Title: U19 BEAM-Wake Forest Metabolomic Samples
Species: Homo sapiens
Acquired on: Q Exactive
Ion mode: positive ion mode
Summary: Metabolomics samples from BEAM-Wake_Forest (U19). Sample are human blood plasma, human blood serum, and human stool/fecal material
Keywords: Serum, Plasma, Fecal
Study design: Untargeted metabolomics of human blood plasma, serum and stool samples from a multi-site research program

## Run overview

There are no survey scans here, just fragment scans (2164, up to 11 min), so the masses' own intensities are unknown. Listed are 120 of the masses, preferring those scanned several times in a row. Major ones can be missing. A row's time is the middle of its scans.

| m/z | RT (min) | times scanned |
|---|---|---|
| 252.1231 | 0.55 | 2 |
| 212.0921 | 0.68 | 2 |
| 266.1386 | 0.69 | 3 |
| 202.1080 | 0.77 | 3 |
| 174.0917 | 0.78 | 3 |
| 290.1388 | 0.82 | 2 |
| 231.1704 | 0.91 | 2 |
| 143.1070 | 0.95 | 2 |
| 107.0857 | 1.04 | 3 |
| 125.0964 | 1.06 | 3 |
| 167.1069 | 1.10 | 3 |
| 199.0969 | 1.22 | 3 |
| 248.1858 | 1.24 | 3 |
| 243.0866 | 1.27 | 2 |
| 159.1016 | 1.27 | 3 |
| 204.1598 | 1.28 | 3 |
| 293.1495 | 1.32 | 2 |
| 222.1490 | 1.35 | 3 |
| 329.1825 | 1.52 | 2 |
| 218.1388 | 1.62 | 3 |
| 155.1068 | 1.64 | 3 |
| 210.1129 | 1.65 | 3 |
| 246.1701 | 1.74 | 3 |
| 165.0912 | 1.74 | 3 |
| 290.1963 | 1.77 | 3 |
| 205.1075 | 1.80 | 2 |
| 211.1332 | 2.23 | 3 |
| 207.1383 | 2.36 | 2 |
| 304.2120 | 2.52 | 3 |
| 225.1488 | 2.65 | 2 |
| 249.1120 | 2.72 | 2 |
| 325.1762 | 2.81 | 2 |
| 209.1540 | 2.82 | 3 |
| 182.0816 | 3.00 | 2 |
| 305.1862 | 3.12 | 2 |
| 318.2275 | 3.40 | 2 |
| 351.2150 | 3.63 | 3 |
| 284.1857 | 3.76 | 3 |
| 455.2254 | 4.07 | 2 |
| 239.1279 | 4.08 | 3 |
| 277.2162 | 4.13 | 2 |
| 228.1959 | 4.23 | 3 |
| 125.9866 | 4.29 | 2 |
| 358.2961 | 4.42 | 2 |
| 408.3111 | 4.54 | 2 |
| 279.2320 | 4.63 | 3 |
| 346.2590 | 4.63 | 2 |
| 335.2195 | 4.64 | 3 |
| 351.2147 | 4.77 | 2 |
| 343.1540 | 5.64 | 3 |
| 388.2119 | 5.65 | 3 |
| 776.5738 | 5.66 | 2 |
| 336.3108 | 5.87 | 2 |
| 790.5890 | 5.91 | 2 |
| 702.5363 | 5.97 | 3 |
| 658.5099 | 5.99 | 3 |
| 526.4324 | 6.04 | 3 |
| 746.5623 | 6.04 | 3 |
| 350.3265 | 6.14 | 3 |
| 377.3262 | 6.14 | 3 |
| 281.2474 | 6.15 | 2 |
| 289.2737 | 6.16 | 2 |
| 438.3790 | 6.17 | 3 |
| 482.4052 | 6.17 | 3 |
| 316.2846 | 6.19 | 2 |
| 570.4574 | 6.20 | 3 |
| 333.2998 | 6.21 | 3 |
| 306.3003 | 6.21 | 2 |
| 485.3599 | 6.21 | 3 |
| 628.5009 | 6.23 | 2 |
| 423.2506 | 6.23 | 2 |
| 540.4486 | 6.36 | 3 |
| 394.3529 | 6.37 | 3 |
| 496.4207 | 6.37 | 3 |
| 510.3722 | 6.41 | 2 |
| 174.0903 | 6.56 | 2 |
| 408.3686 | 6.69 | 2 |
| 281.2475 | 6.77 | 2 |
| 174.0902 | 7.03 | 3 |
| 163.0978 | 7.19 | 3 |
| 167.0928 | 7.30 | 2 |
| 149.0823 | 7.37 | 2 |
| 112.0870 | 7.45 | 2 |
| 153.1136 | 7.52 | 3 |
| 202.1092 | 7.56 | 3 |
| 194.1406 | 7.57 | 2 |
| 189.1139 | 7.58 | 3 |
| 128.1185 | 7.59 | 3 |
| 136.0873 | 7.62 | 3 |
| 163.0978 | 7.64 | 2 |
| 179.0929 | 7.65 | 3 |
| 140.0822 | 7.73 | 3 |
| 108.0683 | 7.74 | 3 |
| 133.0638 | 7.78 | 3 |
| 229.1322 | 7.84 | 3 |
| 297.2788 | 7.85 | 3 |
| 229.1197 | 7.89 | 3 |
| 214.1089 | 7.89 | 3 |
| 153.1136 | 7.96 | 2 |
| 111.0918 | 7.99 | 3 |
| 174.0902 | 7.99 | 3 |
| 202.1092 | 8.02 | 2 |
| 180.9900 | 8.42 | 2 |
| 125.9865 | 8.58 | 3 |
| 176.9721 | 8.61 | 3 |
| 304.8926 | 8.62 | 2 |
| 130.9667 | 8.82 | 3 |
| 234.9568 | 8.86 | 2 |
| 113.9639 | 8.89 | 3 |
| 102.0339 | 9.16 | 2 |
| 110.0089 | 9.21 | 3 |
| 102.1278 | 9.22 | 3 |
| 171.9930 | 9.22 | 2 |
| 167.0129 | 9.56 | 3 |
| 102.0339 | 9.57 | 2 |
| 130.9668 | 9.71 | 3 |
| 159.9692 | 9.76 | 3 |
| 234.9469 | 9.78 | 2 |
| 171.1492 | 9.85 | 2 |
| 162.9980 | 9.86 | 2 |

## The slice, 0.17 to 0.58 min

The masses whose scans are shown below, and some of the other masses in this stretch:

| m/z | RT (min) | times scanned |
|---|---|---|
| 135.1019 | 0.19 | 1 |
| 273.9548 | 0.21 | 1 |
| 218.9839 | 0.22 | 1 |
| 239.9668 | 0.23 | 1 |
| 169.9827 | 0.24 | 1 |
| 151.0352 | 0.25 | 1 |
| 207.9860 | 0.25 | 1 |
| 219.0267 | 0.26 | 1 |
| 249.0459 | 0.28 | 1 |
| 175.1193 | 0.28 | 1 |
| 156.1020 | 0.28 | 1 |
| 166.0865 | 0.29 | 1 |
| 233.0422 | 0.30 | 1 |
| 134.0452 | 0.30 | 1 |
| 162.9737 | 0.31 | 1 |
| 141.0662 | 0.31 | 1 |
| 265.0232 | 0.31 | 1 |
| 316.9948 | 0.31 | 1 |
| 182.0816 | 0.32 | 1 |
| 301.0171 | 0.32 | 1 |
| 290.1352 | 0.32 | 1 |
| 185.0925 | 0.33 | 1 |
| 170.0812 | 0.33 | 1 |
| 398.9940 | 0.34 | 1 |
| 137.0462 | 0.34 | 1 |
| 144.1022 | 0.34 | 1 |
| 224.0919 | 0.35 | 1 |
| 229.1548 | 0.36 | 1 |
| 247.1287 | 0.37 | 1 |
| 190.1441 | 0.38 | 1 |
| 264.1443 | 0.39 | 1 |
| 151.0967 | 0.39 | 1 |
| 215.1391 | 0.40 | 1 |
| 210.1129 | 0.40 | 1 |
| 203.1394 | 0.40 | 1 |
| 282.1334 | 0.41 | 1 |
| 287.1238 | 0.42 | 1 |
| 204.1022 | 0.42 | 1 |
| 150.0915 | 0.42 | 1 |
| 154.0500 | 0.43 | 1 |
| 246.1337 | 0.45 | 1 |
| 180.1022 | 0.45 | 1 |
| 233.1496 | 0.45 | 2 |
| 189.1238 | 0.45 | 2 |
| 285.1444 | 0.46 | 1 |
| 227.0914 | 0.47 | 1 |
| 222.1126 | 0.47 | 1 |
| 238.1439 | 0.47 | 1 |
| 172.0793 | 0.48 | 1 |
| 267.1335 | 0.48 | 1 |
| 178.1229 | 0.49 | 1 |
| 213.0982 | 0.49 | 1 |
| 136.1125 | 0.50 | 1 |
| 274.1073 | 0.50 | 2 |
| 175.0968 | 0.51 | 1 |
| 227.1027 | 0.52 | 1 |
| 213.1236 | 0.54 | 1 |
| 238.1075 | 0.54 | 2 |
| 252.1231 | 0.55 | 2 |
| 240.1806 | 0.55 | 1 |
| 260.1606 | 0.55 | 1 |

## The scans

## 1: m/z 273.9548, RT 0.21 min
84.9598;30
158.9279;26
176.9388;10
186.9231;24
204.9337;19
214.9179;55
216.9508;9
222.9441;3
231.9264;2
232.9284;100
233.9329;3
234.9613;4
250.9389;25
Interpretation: Likely inorganic or metal-containing ion. (p = 0.80)

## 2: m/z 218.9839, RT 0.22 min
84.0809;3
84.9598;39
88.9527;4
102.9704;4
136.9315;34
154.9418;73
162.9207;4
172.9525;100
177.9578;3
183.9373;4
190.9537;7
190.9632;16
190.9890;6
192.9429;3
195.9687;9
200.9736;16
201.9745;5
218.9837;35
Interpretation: Likely inorganic or metal-containing ion. (p = 0.80)

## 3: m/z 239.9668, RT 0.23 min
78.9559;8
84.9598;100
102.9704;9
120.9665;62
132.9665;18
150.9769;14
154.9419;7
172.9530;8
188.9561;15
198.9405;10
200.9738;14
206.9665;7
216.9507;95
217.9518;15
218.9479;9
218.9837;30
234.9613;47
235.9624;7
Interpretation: Likely inorganic or metal-containing ion. (p = 0.80)

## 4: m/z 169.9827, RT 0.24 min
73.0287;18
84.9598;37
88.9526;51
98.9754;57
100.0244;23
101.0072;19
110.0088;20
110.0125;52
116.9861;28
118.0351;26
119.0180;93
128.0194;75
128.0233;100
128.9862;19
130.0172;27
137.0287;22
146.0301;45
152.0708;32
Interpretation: No formula scored well. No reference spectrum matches.

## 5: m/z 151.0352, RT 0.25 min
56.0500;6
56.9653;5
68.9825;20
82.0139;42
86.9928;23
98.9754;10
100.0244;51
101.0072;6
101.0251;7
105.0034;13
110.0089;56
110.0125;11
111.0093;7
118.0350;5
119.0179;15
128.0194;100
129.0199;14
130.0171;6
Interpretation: Likely magnesium adduct ion: MgC5H7N2O2+. A better scan would help confirm this. (p = 0.77)

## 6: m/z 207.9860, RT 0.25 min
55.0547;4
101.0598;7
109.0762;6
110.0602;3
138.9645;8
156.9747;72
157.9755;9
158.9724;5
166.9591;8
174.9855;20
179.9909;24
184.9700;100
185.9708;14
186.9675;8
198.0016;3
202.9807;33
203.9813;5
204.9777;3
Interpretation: Likely inorganic or metal-containing ion. (p = 0.80)

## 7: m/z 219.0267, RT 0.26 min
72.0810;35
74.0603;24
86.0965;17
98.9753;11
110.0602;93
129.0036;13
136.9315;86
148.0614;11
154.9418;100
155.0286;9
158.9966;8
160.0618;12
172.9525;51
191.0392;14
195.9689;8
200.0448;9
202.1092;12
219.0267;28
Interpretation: Low-mass fragments fit 74.0603 C3H8NO+. No formula scored well. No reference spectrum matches.

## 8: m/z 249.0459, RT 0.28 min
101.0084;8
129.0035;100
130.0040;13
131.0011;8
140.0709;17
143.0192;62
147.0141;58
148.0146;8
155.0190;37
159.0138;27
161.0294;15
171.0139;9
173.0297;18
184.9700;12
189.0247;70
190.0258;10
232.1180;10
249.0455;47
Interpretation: Precursor loses C2H4O2 to 189.0247. No formula scored well. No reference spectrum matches.

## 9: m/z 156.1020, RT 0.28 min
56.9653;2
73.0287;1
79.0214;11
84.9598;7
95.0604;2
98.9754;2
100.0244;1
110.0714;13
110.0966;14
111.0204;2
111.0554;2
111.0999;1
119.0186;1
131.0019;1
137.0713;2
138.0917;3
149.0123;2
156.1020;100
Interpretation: Ion C8H14NO2+, likely [M+H]+ of C8H13NO2; structure open.

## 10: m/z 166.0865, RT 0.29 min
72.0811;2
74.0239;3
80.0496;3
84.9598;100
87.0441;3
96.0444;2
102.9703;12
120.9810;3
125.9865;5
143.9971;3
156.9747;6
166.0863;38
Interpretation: Ion formula C9H12NO2+; adduct and structure open. A better scan would help confirm this. Some main peaks are unassigned, so the spectrum may be mixed.

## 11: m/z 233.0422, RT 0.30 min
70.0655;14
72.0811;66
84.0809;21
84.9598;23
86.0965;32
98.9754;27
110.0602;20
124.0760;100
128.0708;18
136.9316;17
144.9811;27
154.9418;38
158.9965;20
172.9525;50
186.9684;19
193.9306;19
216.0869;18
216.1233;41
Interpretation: Low-mass fragments fit 128.0708 C6H10NO2+, 84.0809 C5H10N+, 72.0811 C4H10N+, 70.0655 C4H8N+. No formula scored well. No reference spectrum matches.

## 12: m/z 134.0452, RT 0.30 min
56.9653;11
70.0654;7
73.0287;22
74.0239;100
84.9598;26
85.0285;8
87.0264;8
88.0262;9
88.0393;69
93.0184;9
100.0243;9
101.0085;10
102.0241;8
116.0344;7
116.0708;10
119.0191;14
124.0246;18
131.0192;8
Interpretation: Tentatively Aspartic acid, NC(CC(=O)O)C(=O)O or a related isomer (C4H7NO4, [M+H]+). (p = 0.61).
Chance of each structure for C4H7NO4 [M+H]+: Aspartic acid, NC(CC(=O)O)C(=O)O, p=0.31 | none of these, p=0.69
Fragment ions: 73.0287 C3H5O2+ (loss of CH3NO2) | 74.0239 C2H4NO2+ (loss of C2H4O2) | 88.0393 C3H6NO2+ (loss of CH2O2) | 93.0184 C2H5O4+ (loss of C2H3N) | 116.0344 C4H6NO3+ (loss of H2O)

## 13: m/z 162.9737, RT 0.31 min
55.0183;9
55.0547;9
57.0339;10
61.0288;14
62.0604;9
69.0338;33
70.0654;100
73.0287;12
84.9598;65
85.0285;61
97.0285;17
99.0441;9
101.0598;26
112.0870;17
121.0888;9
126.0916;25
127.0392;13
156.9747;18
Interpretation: No formula scored well. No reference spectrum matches.

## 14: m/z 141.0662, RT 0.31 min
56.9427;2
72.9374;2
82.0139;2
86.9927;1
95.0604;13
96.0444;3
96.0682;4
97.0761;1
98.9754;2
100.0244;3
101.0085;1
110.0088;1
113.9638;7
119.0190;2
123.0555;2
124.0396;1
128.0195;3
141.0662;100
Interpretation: Ion C6H9N2O2+, likely [M+H]+ of C6H8N2O2; structure open. (p = 0.76).
Fragment ions: 95.0604 C5H7N2+ (loss of CH2O2) | 96.0444 C5H6NO+ (loss of CH3NO) | 97.0761 C5H9N2+ (loss of CO2) | 123.0555 C6H7N2O+ (loss of H2O) | 124.0396 C6H6NO2+ (loss of NH3) | 141.0662 C6H9N2O2+ (precursor)

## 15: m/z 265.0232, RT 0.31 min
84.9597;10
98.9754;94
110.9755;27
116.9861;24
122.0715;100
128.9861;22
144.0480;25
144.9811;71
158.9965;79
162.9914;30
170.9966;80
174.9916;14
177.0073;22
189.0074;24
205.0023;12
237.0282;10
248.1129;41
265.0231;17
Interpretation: Likely calcium adduct ion: CaC7H13O8+. A better scan would help confirm this. (p = 0.90)

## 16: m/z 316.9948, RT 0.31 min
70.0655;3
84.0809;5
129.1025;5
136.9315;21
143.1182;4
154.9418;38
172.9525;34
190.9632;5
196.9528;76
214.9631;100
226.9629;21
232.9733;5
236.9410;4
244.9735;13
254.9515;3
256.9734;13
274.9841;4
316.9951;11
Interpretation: Likely inorganic or metal-containing ion. (p = 0.80)

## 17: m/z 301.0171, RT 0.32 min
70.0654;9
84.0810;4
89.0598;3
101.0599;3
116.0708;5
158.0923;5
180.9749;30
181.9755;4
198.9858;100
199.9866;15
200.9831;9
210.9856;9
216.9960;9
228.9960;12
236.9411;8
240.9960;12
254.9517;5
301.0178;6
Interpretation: Precursor loses C2H4O2 to 240.9960. Low-mass fragments fit 70.0654 C4H8N+. No formula scored well. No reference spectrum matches.

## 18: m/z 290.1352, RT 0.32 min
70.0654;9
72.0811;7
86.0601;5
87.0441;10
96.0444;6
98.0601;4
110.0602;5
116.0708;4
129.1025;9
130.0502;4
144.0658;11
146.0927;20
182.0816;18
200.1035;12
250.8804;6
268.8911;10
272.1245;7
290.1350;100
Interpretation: Best ion formula, uncertain: C11H20N3O6+. A better scan would help confirm this. (p = 0.76).
Fragment ions: 70.0654 C4H8N+ | 72.0811 C4H10N+ | 86.0601 C4H8NO+ | 87.0441 C4H7O2+ | 96.0444 C5H6NO+ (loss of C6H14N2O5) | 98.0601 C5H8NO+ (loss of C6H12N2O5) | 110.0602 C6H8NO+ (loss of C5H12N2O5) | 116.0708 C5H10NO2+ (loss of C6H10N2O4) | 129.1025 C6H13N2O+ (loss of C5H7NO5) | 130.0502 C5H8NO3+ (loss of C6H12N2O3) | 144.0658 C6H10NO3+ (loss of C5H10N2O3) | 146.0927 C5H12N3O2+ (loss of C6H8O4) | 182.0816 C9H12NO3+ (loss of C2H8N2O3) | 200.1035 C8H14N3O3+ (loss of C3H6O3) | 272.1245 C11H18N3O5+ (loss of H2O) | 290.1350 C11H20N3O6+ (precursor)

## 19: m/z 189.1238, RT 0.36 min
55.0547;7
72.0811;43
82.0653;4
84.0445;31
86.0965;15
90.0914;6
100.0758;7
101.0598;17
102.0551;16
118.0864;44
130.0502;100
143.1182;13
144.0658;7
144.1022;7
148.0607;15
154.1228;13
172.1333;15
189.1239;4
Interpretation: Ion C8H17N2O3+, likely [M+H]+ of C8H16N2O3; structure open. (p = 0.75).
Fragment ions: 55.0547 C4H7+ (loss of C4H10N2O3) | 72.0811 C4H10N+ (loss of C4H7NO3) | 84.0445 C4H6NO+ (loss of C4H11NO2) | 86.0965 C5H12N+ (loss of C3H5NO3) | 90.0914 C4H12NO+ (loss of C4H5NO2) | 100.0758 C5H10NO+ (loss of C3H7NO2) | 101.0598 C5H9O2+ (loss of C3H8N2O) | 102.0551 C4H8NO2+ (loss of C4H9NO) | 118.0864 C5H12NO2+ (loss of C3H5NO) | 130.0502 C5H8NO3+ (loss of C3H9N) | 143.1182 C7H15N2O+ (loss of CH2O2) | 144.0658 C6H10NO3+ (loss of C2H7N) | 144.1022 C7H14NO2+ (loss of CH3NO) | 189.1239 C8H17N2O3+ (precursor)

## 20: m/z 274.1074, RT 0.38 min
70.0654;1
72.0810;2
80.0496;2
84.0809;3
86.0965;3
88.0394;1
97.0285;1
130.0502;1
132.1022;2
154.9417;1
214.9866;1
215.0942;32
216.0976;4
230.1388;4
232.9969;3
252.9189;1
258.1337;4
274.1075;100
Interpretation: Ranked ion formulas (unconfirmed): C15H16NO4+ 0.58. The first would be C15H15NO4 as [M+H]+. Assuming C15H16NO4+: fragment formulas: 130.0502 C5H8NO3+, 97.0285 C5H5O2+, 84.0809 C5H10N+, 80.0496 C5H6N+, 72.0810 C4H10N+. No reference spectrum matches.

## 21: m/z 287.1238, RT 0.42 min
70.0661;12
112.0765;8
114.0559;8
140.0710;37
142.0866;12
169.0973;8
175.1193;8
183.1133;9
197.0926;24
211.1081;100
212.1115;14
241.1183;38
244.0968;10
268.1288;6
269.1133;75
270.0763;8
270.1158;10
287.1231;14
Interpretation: Ion C12H19N2O6+, likely [M+H]+ of C12H18N2O6; structure open. (p = 0.80).
Fragment ions: 70.0661 C4H8N+ | 112.0765 C6H10NO+ (loss of C6H9NO5) | 114.0559 C5H8NO2+ (loss of C7H11NO4) | 140.0710 C7H10NO2+ (loss of C5H9NO4) | 142.0866 C7H12NO2+ (loss of C5H7NO4) | 169.0973 C8H13N2O2+ (loss of C4H6O4) | 183.1133 C9H15N2O2+ (loss of C3H4O4) | 197.0926 C9H13N2O3+ (loss of C3H6O3) | 211.1081 C10H15N2O3+ (loss of C2H4O3) | 241.1183 C11H17N2O4+ (loss of CH2O2) | 269.1133 C12H17N2O5+ (loss of H2O) | 287.1231 C12H19N2O6+ (precursor)

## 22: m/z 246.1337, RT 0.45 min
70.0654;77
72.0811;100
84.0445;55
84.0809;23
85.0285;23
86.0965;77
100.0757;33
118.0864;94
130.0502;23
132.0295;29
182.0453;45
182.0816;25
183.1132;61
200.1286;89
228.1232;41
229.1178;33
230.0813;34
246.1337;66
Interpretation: Ion formula C11H20NO5+; adduct and structure open. (p = 1.00). Likely class: Carboxylic acids and derivatives.
Fragment ions: 70.0654 C4H8N+ (loss of C7H12O5) | 72.0811 C4H10N+ (loss of C7H10O5) | 84.0445 C4H6NO+ (loss of C7H14O4) | 84.0809 C5H10N+ (loss of C6H10O5) | 85.0285 C4H5O2+ (loss of C7H15NO3) | 86.0965 C5H12N+ (loss of C6H8O5) | 100.0757 C5H10NO+ (loss of C6H10O4) | 118.0864 C5H12NO2+ (loss of C6H8O3) | 130.0502 C5H8NO3+ (loss of C6H12O2) | 132.0295 C4H6NO4+ (loss of C7H14O) | 182.0816 C9H12NO3+ | 200.1286 C10H18NO3+ (loss of CH2O2) | 228.1232 C11H18NO4+ (loss of H2O) | 246.1337 C11H20NO5+ (precursor)

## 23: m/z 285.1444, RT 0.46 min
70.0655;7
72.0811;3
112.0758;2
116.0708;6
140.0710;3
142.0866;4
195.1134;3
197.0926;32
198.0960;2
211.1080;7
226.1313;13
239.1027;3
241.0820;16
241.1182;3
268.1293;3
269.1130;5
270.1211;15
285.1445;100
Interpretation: [M+H]+ of C13H20N2O5, probably Palythene, CC=CN=C1CC(O)(CO)CC(NCC(=O)O)=C1OC. (p = 0.71).
Chance of each structure for C13H20N2O5 [M+H]+: Palythene, CC=CN=C1CC(O)(CO)CC(NCC(=O)O)=C1OC, p=0.71 | COC1=C(NCC(=O)O)CCCCCC1=NCC(=O)O, p=0.04 | none of these, p=0.25
Fragment ions: 70.0655 C4H8N+ | 72.0811 C4H10N+ | 112.0758 C6H10NO+ (loss of C7H11NO4) | 116.0708 C5H10NO2+ (loss of C8H11NO3) | 140.0710 C7H10NO2+ (loss of C6H11NO3) | 142.0866 C7H12NO2+ (loss of C6H9NO3) | 195.1134 C10H15N2O2+ (loss of C3H6O3) | 197.0926 C9H13N2O3+ (loss of C4H8O2) | 211.1080 C10H15N2O3+ (loss of C3H6O2) | 226.1313 C11H18N2O3+• | 239.1027 C11H15N2O4+ (loss of C2H6O) | 241.0820 C10H13N2O5+ (loss of C3H8) | 241.1182 C11H17N2O4+ (loss of C2H4O) | 269.1130 C12H17N2O5+ (loss of CH4) | 270.1211 C12H18N2O5+• | 285.1445 C13H21N2O5+ (precursor)

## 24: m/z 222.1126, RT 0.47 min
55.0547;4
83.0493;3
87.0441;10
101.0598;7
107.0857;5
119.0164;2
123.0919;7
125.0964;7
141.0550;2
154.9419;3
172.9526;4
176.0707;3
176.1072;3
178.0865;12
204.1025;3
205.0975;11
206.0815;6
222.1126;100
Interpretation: Ion formula C12H16NO3+; adduct and structure open. (p = 0.99).
Fragment ions: 55.0547 C4H7+ (loss of C8H9NO3) | 83.0493 C5H7O+ (loss of C7H9NO2) | 87.0441 C4H7O2+ (loss of C8H9NO) | 101.0598 C5H9O2+ (loss of C7H7NO) | 107.0857 C8H11+ (loss of C4H5NO3) | 125.0964 C8H13O+ (loss of C4H3NO2) | 141.0550 C7H9O3+ (loss of C5H7N) | 176.0707 C10H10NO2+ (loss of C2H6O) | 176.1072 C11H14NO+ (loss of CH2O2) | 178.0865 C10H12NO2+ (loss of C2H4O) | 204.1025 C12H14NO2+ (loss of H2O) | 206.0815 C11H12NO3+ (loss of CH4) | 222.1126 C12H16NO3+ (precursor)

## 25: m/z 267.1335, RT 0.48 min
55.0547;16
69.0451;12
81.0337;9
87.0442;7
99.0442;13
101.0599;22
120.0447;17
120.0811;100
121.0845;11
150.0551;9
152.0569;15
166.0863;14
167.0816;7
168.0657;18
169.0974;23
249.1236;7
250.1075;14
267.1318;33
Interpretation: Comes out with scan 23, and the two masses fit one molecule, C13H20N2O5, as [M+H]+ there and [M+H-H2O]+ here. That would make the ion C13H19N2O4+.
Fragment ions: 55.0547 C4H7+ | 69.0451 C3H5N2+ (loss of C10H14O4) | 81.0337 C5H5O+ (loss of C8H14N2O3) | 87.0442 C4H7O2+ (loss of C9H12N2O2) | 99.0442 C5H7O2+ (loss of C8H12N2O2) | 101.0599 C5H9O2+ (loss of C8H10N2O2) | 120.0447 C7H6NO+ (loss of C6H13NO3) | 120.0811 C8H10N+ (loss of C5H9NO4) | 150.0551 C8H8NO2+ (loss of C5H11NO2) | 166.0863 C9H12NO2+ (loss of C4H7NO2) | 167.0816 C8H11N2O2+ (loss of C5H8O2) | 168.0657 C8H10NO3+ (loss of C5H9NO) | 169.0974 C8H13N2O2+ (loss of C5H6O2) | 249.1236 C13H17N2O3+ (loss of H2O) | 250.1075 C13H16NO4+ (loss of NH3) | 267.1318 C13H19N2O4+ (precursor)

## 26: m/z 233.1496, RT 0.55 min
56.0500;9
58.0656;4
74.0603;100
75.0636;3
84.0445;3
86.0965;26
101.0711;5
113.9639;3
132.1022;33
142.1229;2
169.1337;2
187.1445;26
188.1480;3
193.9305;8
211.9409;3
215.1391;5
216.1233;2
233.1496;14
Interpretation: Ion C10H21N2O4+, likely [M+H]+ of C10H20N2O4; structure open. (p = 0.97).
Fragment ions: 56.0500 C3H6N+ (loss of C7H15NO4) | 74.0603 C3H8NO+ (loss of C7H13NO3) | 86.0965 C5H12N+ (loss of C5H9NO4) | 101.0711 C4H9N2O+ (loss of C6H12O3) | 132.1022 C6H14NO2+ (loss of C4H7NO2) | 187.1445 C9H19N2O2+ (loss of CH2O2) | 215.1391 C10H19N2O3+ (loss of H2O) | 233.1496 C10H21N2O4+ (precursor)

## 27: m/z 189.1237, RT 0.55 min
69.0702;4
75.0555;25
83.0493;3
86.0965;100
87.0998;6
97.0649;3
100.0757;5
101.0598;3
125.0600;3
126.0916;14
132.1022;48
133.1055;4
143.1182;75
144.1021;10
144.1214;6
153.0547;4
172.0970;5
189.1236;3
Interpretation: Ion C8H17N2O3+, likely [M+H]+ of C8H16N2O3; structure open. (p = 0.94). Likely class: Carboxylic acids and derivatives.
Chance of each structure for C8H16N2O3 [M+H]+: Gly-Ile, CCC(C)C(NC(=O)CN)C(=O)O, p=0.15 | Gly-Leu, CC(C)CC(NC(=O)CN)C(=O)O, p=0.12 | none of these, p=0.73
Fragment ions: 69.0702 C5H9+ (loss of C3H8N2O3) | 75.0555 C2H7N2O+ (loss of C6H10O2) | 86.0965 C5H12N+ (loss of C3H5NO3) | 100.0757 C5H10NO+ (loss of C3H7NO2) | 126.0916 C7H12NO+ (loss of CH5NO2) | 132.1022 C6H14NO2+ (loss of C2H3NO) | 143.1182 C7H15N2O+ (loss of CH2O2) | 144.1021 C7H14NO2+ (loss of CH3NO) | 172.0970 C8H14NO3+ (loss of NH3) | 189.1236 C8H17N2O3+ (precursor)

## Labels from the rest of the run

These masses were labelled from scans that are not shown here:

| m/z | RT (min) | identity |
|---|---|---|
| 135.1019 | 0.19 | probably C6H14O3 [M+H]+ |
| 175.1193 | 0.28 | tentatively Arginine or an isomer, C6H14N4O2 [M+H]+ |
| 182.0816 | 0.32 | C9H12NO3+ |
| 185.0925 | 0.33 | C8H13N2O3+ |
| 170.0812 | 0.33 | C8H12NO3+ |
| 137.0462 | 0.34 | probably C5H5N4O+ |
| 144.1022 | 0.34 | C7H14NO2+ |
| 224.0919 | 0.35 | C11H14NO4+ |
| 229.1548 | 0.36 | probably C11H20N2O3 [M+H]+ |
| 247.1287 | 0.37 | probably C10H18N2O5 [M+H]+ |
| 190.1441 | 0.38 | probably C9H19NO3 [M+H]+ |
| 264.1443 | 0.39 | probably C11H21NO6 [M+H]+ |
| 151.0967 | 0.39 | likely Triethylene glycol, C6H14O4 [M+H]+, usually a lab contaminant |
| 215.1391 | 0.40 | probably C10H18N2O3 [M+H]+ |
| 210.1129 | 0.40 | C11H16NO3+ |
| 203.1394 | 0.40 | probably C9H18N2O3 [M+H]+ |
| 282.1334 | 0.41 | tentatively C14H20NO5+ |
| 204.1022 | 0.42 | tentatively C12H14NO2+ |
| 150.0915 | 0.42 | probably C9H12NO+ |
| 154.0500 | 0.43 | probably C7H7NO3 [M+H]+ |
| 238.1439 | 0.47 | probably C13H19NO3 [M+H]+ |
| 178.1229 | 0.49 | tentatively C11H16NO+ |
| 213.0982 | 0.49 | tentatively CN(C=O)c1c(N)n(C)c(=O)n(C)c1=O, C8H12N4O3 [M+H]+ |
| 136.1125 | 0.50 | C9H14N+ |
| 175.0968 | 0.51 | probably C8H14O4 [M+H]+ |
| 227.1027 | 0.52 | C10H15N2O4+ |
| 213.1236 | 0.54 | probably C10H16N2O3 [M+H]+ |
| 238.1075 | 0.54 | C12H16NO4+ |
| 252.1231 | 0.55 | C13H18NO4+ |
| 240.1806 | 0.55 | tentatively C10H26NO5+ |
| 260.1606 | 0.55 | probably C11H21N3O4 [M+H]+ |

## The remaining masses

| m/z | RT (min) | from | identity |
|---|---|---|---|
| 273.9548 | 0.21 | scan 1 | probably an inorganic or metal-containing ion |
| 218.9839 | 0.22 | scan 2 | probably an inorganic or metal-containing ion |
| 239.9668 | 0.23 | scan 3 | probably an inorganic or metal-containing ion |
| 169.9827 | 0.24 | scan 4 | not assigned |
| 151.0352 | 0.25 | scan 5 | probably a magnesium adduct ion |
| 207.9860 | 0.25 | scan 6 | probably an inorganic or metal-containing ion |
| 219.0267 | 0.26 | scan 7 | not assigned |
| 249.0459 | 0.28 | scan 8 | not assigned |
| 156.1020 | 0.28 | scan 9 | probably C8H13NO2 [M+H]+ |
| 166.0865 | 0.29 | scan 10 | probably C9H12NO2+ (the spectrum may be mixed) |
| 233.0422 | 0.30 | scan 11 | not assigned |
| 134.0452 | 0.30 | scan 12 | tentatively Aspartic acid or an isomer, C4H7NO4 [M+H]+ |
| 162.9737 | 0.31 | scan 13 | not assigned |
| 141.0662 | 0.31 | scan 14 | probably C6H8N2O2 [M+H]+ |
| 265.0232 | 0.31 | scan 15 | probably a calcium adduct ion |
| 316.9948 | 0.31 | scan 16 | probably an inorganic or metal-containing ion |
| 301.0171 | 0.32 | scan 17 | not assigned |
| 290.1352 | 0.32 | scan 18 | tentatively C11H20N3O6+ |
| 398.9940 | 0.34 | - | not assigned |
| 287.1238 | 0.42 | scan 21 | probably C12H18N2O6 [M+H]+ |
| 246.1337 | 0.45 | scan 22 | C11H20NO5+ |
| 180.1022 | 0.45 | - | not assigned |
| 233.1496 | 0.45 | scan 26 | probably C10H20N2O4 [M+H]+ |
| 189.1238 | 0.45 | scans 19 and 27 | probably C8H16N2O3 [M+H]+ |
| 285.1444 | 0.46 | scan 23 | likely Palythene, C13H20N2O5 [M+H]+ |
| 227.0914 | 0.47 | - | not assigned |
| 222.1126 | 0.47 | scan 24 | C12H16NO3+ |
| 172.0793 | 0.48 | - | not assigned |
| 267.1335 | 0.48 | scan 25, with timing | probably [M+H-H2O]+ of the molecule that gives 285.1444 (likely Palythene) |
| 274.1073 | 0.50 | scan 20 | not assigned |

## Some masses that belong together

- At 0.46 min, 2 masses probably come from one molecule, likely Palythene (C13H20N2O5): 285.1444 [M+H]+ and 267.1335 [M+H-H2O]+.